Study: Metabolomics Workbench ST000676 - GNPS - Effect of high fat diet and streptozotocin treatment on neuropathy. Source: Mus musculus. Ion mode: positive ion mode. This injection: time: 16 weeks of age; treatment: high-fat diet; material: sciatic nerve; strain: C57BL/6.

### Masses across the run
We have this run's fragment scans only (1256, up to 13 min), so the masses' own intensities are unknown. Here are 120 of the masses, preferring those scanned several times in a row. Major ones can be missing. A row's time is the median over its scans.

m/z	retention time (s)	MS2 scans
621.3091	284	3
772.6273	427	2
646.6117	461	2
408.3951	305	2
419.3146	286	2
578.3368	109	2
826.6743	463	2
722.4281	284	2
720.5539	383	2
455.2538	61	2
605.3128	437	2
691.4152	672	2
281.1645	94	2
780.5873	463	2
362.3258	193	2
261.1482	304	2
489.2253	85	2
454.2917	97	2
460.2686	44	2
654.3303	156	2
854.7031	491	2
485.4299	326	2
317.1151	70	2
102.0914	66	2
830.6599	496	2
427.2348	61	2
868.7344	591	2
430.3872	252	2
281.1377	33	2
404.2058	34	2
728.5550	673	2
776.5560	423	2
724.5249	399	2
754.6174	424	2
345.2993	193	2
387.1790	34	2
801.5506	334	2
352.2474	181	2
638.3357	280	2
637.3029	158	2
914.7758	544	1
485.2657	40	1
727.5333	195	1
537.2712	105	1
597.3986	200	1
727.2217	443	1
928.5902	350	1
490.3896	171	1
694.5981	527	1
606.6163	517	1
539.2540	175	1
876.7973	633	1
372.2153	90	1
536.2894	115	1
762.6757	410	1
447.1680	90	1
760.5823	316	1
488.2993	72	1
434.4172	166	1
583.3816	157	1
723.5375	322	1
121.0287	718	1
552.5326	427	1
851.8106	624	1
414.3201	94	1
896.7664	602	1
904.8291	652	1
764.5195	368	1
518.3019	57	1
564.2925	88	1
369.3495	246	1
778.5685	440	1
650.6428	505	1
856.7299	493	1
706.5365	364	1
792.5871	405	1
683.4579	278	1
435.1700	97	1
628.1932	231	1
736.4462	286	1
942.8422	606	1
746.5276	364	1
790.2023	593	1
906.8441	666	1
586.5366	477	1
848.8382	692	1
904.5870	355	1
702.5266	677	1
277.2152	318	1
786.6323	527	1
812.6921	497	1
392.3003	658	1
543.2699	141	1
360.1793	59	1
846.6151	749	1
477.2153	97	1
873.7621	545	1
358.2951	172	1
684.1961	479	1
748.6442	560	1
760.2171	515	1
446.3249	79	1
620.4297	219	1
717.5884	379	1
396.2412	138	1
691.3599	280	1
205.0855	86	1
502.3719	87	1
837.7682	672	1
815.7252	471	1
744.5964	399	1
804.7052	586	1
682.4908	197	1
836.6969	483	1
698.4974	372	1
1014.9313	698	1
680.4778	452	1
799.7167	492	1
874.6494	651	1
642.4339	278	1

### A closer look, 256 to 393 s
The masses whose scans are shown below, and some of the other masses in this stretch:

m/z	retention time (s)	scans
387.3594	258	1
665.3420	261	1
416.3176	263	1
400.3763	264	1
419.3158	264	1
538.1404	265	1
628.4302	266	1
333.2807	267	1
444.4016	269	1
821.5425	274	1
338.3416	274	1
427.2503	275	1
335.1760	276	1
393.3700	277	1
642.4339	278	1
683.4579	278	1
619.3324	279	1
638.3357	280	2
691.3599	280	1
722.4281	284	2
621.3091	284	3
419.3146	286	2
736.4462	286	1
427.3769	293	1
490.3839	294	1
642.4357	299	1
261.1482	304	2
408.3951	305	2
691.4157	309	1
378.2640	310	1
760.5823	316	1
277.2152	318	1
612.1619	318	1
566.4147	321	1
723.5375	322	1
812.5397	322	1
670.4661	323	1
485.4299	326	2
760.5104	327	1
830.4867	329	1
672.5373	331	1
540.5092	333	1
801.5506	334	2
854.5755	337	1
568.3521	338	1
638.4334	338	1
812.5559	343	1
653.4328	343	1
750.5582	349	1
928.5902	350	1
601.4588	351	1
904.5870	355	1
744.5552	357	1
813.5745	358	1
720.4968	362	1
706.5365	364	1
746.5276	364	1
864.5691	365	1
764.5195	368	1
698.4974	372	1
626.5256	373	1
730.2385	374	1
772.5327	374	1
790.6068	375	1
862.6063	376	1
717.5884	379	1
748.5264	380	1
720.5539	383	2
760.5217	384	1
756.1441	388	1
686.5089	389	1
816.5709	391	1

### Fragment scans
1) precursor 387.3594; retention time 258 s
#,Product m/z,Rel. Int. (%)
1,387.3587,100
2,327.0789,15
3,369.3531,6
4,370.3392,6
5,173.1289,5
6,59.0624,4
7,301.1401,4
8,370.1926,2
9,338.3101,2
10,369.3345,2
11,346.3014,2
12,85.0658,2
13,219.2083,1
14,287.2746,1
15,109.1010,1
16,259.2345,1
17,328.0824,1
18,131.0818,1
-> Ion formula C27H47O+; adduct and structure open. A better scan would help confirm this.

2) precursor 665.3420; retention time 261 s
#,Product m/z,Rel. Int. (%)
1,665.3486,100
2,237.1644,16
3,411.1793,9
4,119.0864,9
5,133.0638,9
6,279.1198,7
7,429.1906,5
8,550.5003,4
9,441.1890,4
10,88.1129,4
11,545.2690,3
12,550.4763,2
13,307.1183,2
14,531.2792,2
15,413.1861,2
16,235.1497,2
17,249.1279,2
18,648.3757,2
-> Fragments with one fitting formula: 119.0864 C9H11+, 88.1129 C5H14N+.

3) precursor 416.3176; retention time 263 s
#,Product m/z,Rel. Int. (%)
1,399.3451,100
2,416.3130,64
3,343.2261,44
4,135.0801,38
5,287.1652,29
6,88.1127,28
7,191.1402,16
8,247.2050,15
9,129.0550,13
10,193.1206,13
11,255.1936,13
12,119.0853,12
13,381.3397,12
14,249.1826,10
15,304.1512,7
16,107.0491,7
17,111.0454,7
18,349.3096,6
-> Ion formula C26H42NO3+; adduct and structure open.
Peak assignments: m/z 416.3130 precursor; m/z 349.3096 C23H41O2+ (loss of C3HNO); m/z 343.2261 C22H31O3+ (loss of C4H11N); m/z 287.1652 C18H23O3+; m/z 255.1936 C15H27O3+; m/z 247.2050 C17H27O+; m/z 135.0801 C9H11O+; m/z 129.0550 C6H9O3+; m/z 119.0853 C9H11+; m/z 107.0491 C7H7O+

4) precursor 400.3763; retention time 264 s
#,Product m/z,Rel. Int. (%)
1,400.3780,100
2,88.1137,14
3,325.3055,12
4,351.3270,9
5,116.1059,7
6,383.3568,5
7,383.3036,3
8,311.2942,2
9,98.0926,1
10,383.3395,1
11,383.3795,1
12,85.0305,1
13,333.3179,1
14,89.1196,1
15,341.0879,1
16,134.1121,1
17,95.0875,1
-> Ion formula C24H50NO3+; adduct and structure open. A better scan would help confirm this.

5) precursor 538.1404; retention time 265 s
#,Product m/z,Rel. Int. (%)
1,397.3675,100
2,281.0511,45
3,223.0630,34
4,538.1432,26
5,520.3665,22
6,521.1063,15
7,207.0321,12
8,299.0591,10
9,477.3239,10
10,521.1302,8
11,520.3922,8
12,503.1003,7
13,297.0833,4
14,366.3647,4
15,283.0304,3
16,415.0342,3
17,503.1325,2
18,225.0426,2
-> Reads as siloxane background ion.

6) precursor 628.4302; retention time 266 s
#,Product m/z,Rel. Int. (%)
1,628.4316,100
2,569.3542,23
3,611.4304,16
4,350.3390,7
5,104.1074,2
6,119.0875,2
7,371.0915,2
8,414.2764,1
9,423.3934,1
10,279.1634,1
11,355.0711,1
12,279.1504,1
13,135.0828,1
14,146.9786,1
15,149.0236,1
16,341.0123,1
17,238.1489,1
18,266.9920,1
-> Likely the lipid LPC 24:1 (C32H64NO7P, [M+Na]+).
Peak assignments: m/z 628.4316 precursor; m/z 569.3542 C29H55NaO7P+ (loss of C3H9N); m/z 104.1074 C5H14NO+

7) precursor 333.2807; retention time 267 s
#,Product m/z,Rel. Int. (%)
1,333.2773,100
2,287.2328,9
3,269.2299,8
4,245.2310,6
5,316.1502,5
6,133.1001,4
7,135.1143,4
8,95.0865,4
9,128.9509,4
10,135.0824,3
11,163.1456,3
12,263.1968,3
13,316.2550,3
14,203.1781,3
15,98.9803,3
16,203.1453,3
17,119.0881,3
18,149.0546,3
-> Precursor loses NH3 to 316.2550. Fragments with one fitting formula: 95.0865 C7H11+.

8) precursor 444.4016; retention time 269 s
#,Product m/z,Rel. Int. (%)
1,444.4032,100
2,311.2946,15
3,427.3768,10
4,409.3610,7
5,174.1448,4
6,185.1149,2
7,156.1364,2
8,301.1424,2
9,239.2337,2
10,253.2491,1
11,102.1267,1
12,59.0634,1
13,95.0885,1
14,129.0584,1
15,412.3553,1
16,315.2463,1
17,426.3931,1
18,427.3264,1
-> Tentative composition C26H54NO4+. A better scan would help confirm this.
Peak assignments: m/z 444.4032 precursor; m/z 427.3768 C26H51O4+ (loss of NH3); m/z 426.3931 C26H52NO3+ (loss of H2O); m/z 311.2946 C20H39O2+

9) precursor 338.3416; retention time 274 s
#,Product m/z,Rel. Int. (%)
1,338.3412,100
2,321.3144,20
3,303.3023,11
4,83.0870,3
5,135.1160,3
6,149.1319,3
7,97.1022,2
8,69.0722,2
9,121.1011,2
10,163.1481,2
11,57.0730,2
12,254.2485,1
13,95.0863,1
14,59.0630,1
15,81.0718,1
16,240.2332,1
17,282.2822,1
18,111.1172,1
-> Ion formula C22H44NO+; adduct and structure open. Class: Fatty Acyls.
Peak assignments: m/z 338.3412 precursor; m/z 321.3144 C22H41O+ (loss of NH3); m/z 303.3023 C22H39+ (loss of H2O + NH3); m/z 254.2485 C16H32NO+ (loss of C6H12); m/z 240.2332 C15H30NO+ (loss of C7H14); m/z 163.1481 C12H19+; m/z 149.1319 C11H17+; m/z 135.1160 C10H15+; m/z 121.1011 C9H13+; m/z 111.1172 C8H15+; m/z 97.1022 C7H13+; m/z 95.0863 C7H11+

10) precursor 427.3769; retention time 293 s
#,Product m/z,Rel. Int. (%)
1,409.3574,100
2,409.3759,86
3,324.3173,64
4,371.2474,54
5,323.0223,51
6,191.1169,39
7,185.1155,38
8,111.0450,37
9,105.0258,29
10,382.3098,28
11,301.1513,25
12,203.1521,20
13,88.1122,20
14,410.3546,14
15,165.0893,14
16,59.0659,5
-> Tentative composition C26H51O4+. A better scan would help confirm this.

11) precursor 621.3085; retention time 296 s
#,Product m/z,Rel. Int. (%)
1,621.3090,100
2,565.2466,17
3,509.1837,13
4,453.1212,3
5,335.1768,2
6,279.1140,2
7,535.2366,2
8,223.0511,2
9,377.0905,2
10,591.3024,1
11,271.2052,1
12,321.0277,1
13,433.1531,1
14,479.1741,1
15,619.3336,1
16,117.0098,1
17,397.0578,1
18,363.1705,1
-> Likely formula C33H50O7P2 ([M+H]+, ion C33H51O7P2+).
Peak assignments: m/z 621.3090 precursor; m/z 591.3024 C32H49O6P2+ (loss of CH2O); m/z 565.2466 C29H43O7P2+ (loss of C4H8); m/z 535.2366 C28H41O6P2+ (loss of C5H10O); m/z 509.1837 C25H35O7P2+; m/z 479.1741 C24H33O6P2+; m/z 453.1212 C21H27O7P2+; m/z 433.1531 C19H31O7P2+; m/z 377.0905 C15H23O7P2+; m/z 321.0277 C11H15O7P2+; m/z 279.1140 C15H20O3P+; m/z 271.2052 C19H27O+; m/z 223.0511 C11H12O3P+

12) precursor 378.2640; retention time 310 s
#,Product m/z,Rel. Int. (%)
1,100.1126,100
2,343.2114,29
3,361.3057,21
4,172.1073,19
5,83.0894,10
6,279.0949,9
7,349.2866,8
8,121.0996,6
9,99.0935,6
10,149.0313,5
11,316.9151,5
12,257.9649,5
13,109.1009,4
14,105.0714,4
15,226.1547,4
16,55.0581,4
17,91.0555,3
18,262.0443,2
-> Likely formula C22H35NO4 ([M+H]+, ion C22H36NO4+). Class: Benzene and substituted derivatives. A better scan would help confirm this.
Chance of each structure for C22H35NO4 [M+H]+: CCCCCCCCOC(=O)c1ccccc1C(=O)OCCN(CC)CC: 14%; other: 86%
Peak assignments: m/z 109.1009 C8H13+; m/z 100.1126 C6H14N+

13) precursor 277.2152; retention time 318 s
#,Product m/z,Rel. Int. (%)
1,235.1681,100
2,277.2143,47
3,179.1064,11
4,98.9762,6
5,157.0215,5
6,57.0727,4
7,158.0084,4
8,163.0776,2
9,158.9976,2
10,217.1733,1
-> Likely formula C18H28O2 ([M+H]+, ion C18H29O2+).
Peak assignments: m/z 277.2143 precursor; m/z 235.1681 C15H23O2+ (loss of C3H6); m/z 179.1064 C11H15O2+ (loss of C7H14)

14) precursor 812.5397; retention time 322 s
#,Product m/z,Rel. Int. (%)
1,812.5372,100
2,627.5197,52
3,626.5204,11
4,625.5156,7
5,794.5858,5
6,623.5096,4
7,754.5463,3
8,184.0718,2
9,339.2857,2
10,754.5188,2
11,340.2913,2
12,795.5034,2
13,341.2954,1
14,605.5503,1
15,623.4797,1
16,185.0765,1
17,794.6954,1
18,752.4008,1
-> Ion formula C44H79NO10P+; adduct and structure open. Class: Glycerophospholipids.
Peak assignments: m/z 812.5372 precursor; m/z 627.5197 C37H71O7+; m/z 184.0718 C5H15NO4P+

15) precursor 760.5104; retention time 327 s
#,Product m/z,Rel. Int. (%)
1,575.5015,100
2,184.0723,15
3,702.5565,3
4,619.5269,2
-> Lipid PS 34:2 (C40H74NO10P, [M+H]+); chains and positions are not fixed.
Peak assignments: m/z 575.5015 C37H67O4+; m/z 184.0723 C5H15NO4P+

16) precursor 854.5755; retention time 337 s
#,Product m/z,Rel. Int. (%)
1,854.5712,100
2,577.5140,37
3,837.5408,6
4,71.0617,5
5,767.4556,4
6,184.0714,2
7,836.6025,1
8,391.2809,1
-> Level 3: PI 34:1 | C43H81O13P | [M+NH4]+.

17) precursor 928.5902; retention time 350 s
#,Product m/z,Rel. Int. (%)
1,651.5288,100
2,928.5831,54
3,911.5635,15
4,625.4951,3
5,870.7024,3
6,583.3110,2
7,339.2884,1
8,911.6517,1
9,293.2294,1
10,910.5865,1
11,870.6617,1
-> Fragments are those of a phosphatidylinositol. Mass fits PI 40:6, C49H83O13P, as [M+NH4]+.
Peak assignments: m/z 928.5831 precursor; m/z 911.5635 C49H84O13P+ (loss of NH3)

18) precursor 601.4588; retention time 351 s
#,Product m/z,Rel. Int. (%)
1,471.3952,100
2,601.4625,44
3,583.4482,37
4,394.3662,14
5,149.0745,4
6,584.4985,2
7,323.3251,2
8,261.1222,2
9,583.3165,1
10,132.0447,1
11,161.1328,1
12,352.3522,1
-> Likely formula C33H64N2O5S ([M+H]+, ion C33H65N2O5S+).
Chance of each structure for C33H64N2O5S [M+H]+: CCCCCCCCCCCCCCCCCCCCCC(=O)SCCNC(=O)CCNC(=O)C(O)C(C)(C)CO (in silico): 19%; other: 81%
Peak assignments: m/z 601.4625 precursor; m/z 583.4482 C33H63N2O4S+ (loss of H2O); m/z 394.3662 C25H48NO2+; m/z 149.0745 C5H13N2OS+

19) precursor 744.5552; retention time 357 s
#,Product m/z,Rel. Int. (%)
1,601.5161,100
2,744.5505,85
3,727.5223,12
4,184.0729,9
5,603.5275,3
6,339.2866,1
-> Tentative composition C41H79NO8P+. A better scan would help confirm this.
Peak assignments: m/z 744.5505 precursor; m/z 727.5223 C41H76O8P+ (loss of NH3); m/z 601.5161 C39H69O4+; m/z 184.0729 C5H15NO4P+

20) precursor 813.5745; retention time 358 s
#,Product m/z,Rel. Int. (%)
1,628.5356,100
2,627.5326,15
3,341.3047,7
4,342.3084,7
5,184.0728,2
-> Tentative composition C47H83NaO7P+. This ion alone may not settle the call.
Peak assignments: m/z 341.3047 C21H41O3+

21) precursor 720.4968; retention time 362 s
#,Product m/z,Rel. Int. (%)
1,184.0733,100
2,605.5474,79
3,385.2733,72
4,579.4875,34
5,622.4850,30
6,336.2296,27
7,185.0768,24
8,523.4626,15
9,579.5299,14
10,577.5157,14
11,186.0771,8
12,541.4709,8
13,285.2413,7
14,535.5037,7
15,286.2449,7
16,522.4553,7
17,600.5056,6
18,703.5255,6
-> Ion formula C41H71NO7P+; adduct and structure open.
Peak assignments: m/z 622.4850 C40H64NO4+; m/z 579.4875 C36H68O3P+; m/z 577.5157 C37H69O4+; m/z 541.4709 C33H66O3P+; m/z 285.2413 C17H33O3+; m/z 184.0733 C5H15NO4P+

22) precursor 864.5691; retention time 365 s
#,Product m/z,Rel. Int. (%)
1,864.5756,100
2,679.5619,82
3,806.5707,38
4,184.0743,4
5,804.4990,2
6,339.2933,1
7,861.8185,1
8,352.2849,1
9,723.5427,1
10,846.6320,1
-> Lipid: PS 42:6 (C48H82NO10P, [M+H]+). Only the total of carbons and double bonds is known.
Peak assignments: m/z 864.5756 precursor; m/z 806.5707 C46H81NO8P+ (loss of C2H2O2)

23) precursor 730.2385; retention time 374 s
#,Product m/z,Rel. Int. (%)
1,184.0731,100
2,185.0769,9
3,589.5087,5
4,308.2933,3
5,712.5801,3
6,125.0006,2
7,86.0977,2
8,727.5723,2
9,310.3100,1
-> Ranked ion formulas (unconfirmed): C26H45NNaO21+ 0.19.

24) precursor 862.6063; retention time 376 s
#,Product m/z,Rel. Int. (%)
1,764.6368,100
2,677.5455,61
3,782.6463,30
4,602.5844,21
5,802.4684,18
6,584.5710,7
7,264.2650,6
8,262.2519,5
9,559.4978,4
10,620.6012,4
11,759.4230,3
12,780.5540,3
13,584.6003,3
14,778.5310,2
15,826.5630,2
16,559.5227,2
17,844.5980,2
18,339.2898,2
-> Lipid SHexCer 40:2;O2 (C46H87NO11S, [M+H]+); chains and positions are not fixed.
Peak assignments: m/z 782.6463 C46H88NO8+ (loss of SO3); m/z 764.6368 C46H86NO7+ (loss of H2O4S); m/z 677.5455 C45H73O4+; m/z 602.5844 C40H76NO2+; m/z 262.2519 C18H32N+

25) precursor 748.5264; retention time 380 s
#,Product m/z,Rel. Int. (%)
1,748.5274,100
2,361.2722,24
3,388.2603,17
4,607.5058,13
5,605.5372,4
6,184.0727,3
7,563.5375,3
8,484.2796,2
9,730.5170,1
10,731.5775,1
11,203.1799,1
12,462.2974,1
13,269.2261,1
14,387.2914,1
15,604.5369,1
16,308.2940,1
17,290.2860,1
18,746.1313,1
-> Ion formula C43H75NO7P+; adduct and structure open.
Peak assignments: m/z 748.5274 precursor; m/z 730.5170 C43H73NO6P+ (loss of H2O); m/z 563.5375 C37H71O3+; m/z 484.2796 C25H43NO6P+; m/z 361.2722 C23H37O3+; m/z 203.1799 C15H23+; m/z 184.0727 C5H15NO4P+

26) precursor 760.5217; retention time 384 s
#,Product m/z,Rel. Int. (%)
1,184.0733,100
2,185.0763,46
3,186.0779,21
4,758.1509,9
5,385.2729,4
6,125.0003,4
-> ether phosphatidylcholine; PC O-36:8; C44H74NO7P; [M+H]+. Only the total of carbons and double bonds is known.
Peak assignments: m/z 184.0733 C5H15NO4P+

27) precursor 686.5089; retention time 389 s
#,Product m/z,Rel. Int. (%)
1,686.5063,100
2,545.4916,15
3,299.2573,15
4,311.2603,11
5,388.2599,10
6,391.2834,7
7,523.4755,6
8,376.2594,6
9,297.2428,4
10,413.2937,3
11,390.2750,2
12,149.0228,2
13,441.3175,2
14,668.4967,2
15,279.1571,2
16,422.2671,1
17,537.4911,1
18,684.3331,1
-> Likely formula C38H72NO7P ([M+H]+, ion C38H73NO7P+).
Peak assignments: m/z 686.5063 precursor; m/z 668.4967 C38H71NO6P+ (loss of H2O); m/z 545.4916 C36H65O3+; m/z 523.4755 C36H61NO+•; m/z 422.2671 C20H41NO6P+; m/z 391.2834 C24H39O4+; m/z 390.2750 C20H41NO4P+; m/z 388.2599 C20H39NO4P+; m/z 376.2594 C19H39NO4P+; m/z 311.2603 C22H33N+•; m/z 299.2573 C18H35O3+; m/z 297.2428 C18H33O3+; m/z 279.1571 C16H23O4+; m/z 149.0228 C8H5O3+

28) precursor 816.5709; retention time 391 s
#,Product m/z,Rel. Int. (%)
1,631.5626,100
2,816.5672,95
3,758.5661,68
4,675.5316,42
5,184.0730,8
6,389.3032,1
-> PS 38:2, C44H82NO10P, [M+H]+; phosphatidylserine by its class-specific fragments.
Peak assignments: m/z 816.5672 precursor; m/z 758.5661 C42H81NO8P+ (loss of C2H2O2); m/z 675.5316 C38H76O7P+; m/z 631.5626 C41H75O4+

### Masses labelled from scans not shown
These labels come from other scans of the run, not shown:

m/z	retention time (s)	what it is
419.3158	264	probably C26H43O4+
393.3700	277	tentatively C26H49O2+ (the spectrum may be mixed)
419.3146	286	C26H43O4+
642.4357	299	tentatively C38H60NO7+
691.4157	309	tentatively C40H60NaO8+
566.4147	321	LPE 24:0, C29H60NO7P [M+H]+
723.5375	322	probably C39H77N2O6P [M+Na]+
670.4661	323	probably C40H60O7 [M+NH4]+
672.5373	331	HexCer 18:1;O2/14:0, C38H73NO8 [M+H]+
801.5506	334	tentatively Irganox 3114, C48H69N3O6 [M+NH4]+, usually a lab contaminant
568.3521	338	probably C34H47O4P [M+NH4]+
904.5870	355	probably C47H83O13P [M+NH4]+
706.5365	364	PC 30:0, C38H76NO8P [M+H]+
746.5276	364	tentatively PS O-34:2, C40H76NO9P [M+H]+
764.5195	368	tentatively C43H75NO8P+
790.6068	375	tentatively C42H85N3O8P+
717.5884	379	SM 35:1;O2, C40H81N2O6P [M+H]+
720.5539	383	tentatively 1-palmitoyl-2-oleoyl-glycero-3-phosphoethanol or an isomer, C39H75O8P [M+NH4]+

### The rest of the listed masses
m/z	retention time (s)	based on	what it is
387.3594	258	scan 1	probably C27H47O+
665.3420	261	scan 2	unassigned
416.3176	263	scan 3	C26H42NO3+
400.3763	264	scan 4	probably C24H50NO3+
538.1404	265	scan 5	probably a siloxane background ion
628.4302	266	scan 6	likely LPC 24:1, C32H64NO7P [M+Na]+
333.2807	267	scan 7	unassigned
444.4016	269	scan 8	tentatively C26H54NO4+
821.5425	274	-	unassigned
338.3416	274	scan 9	C22H44NO+
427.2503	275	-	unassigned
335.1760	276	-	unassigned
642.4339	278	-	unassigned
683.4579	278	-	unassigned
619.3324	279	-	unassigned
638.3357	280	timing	probably [M+NH4]+ of the molecule that gives 621.3091 (C33H50O7P2)
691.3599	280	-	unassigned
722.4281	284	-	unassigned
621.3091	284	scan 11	probably C33H50O7P2 [M+H]+
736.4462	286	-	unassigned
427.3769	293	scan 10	tentatively C26H51O4+
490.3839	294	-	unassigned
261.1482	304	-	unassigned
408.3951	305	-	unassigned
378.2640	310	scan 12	probably C22H35NO4 [M+H]+
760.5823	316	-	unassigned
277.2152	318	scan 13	probably C18H28O2 [M+H]+
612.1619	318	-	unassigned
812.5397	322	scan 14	C44H79NO10P+
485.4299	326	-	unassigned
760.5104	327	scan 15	PS 34:2, C40H74NO10P [M+H]+
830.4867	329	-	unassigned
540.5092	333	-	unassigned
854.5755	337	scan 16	PI 34:1, C43H81O13P [M+NH4]+
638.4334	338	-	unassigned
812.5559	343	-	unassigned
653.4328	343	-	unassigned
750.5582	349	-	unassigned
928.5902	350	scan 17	PI 40:6, C49H83O13P [M+NH4]+
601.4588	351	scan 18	probably C33H64N2O5S [M+H]+
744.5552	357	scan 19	tentatively C41H79NO8P+
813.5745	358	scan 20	tentatively C47H83NaO7P+
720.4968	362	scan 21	C41H71NO7P+
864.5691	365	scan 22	PS 42:6, C48H82NO10P [M+H]+
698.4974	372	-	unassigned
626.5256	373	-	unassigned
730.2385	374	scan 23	unassigned
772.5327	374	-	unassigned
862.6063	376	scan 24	SHexCer 40:2;O2, C46H87NO11S [M+H]+
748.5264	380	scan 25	C43H75NO7P+
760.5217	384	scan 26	PC O-36:8, C44H74NO7P [M+H]+
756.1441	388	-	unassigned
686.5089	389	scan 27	probably C38H72NO7P [M+H]+
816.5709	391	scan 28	PS 38:2, C44H82NO10P [M+H]+

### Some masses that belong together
- At 284 s, 2 masses probably come from one molecule, C33H50O7P2: 621.3091 [M+H]+ and 638.3357 [M+NH4]+.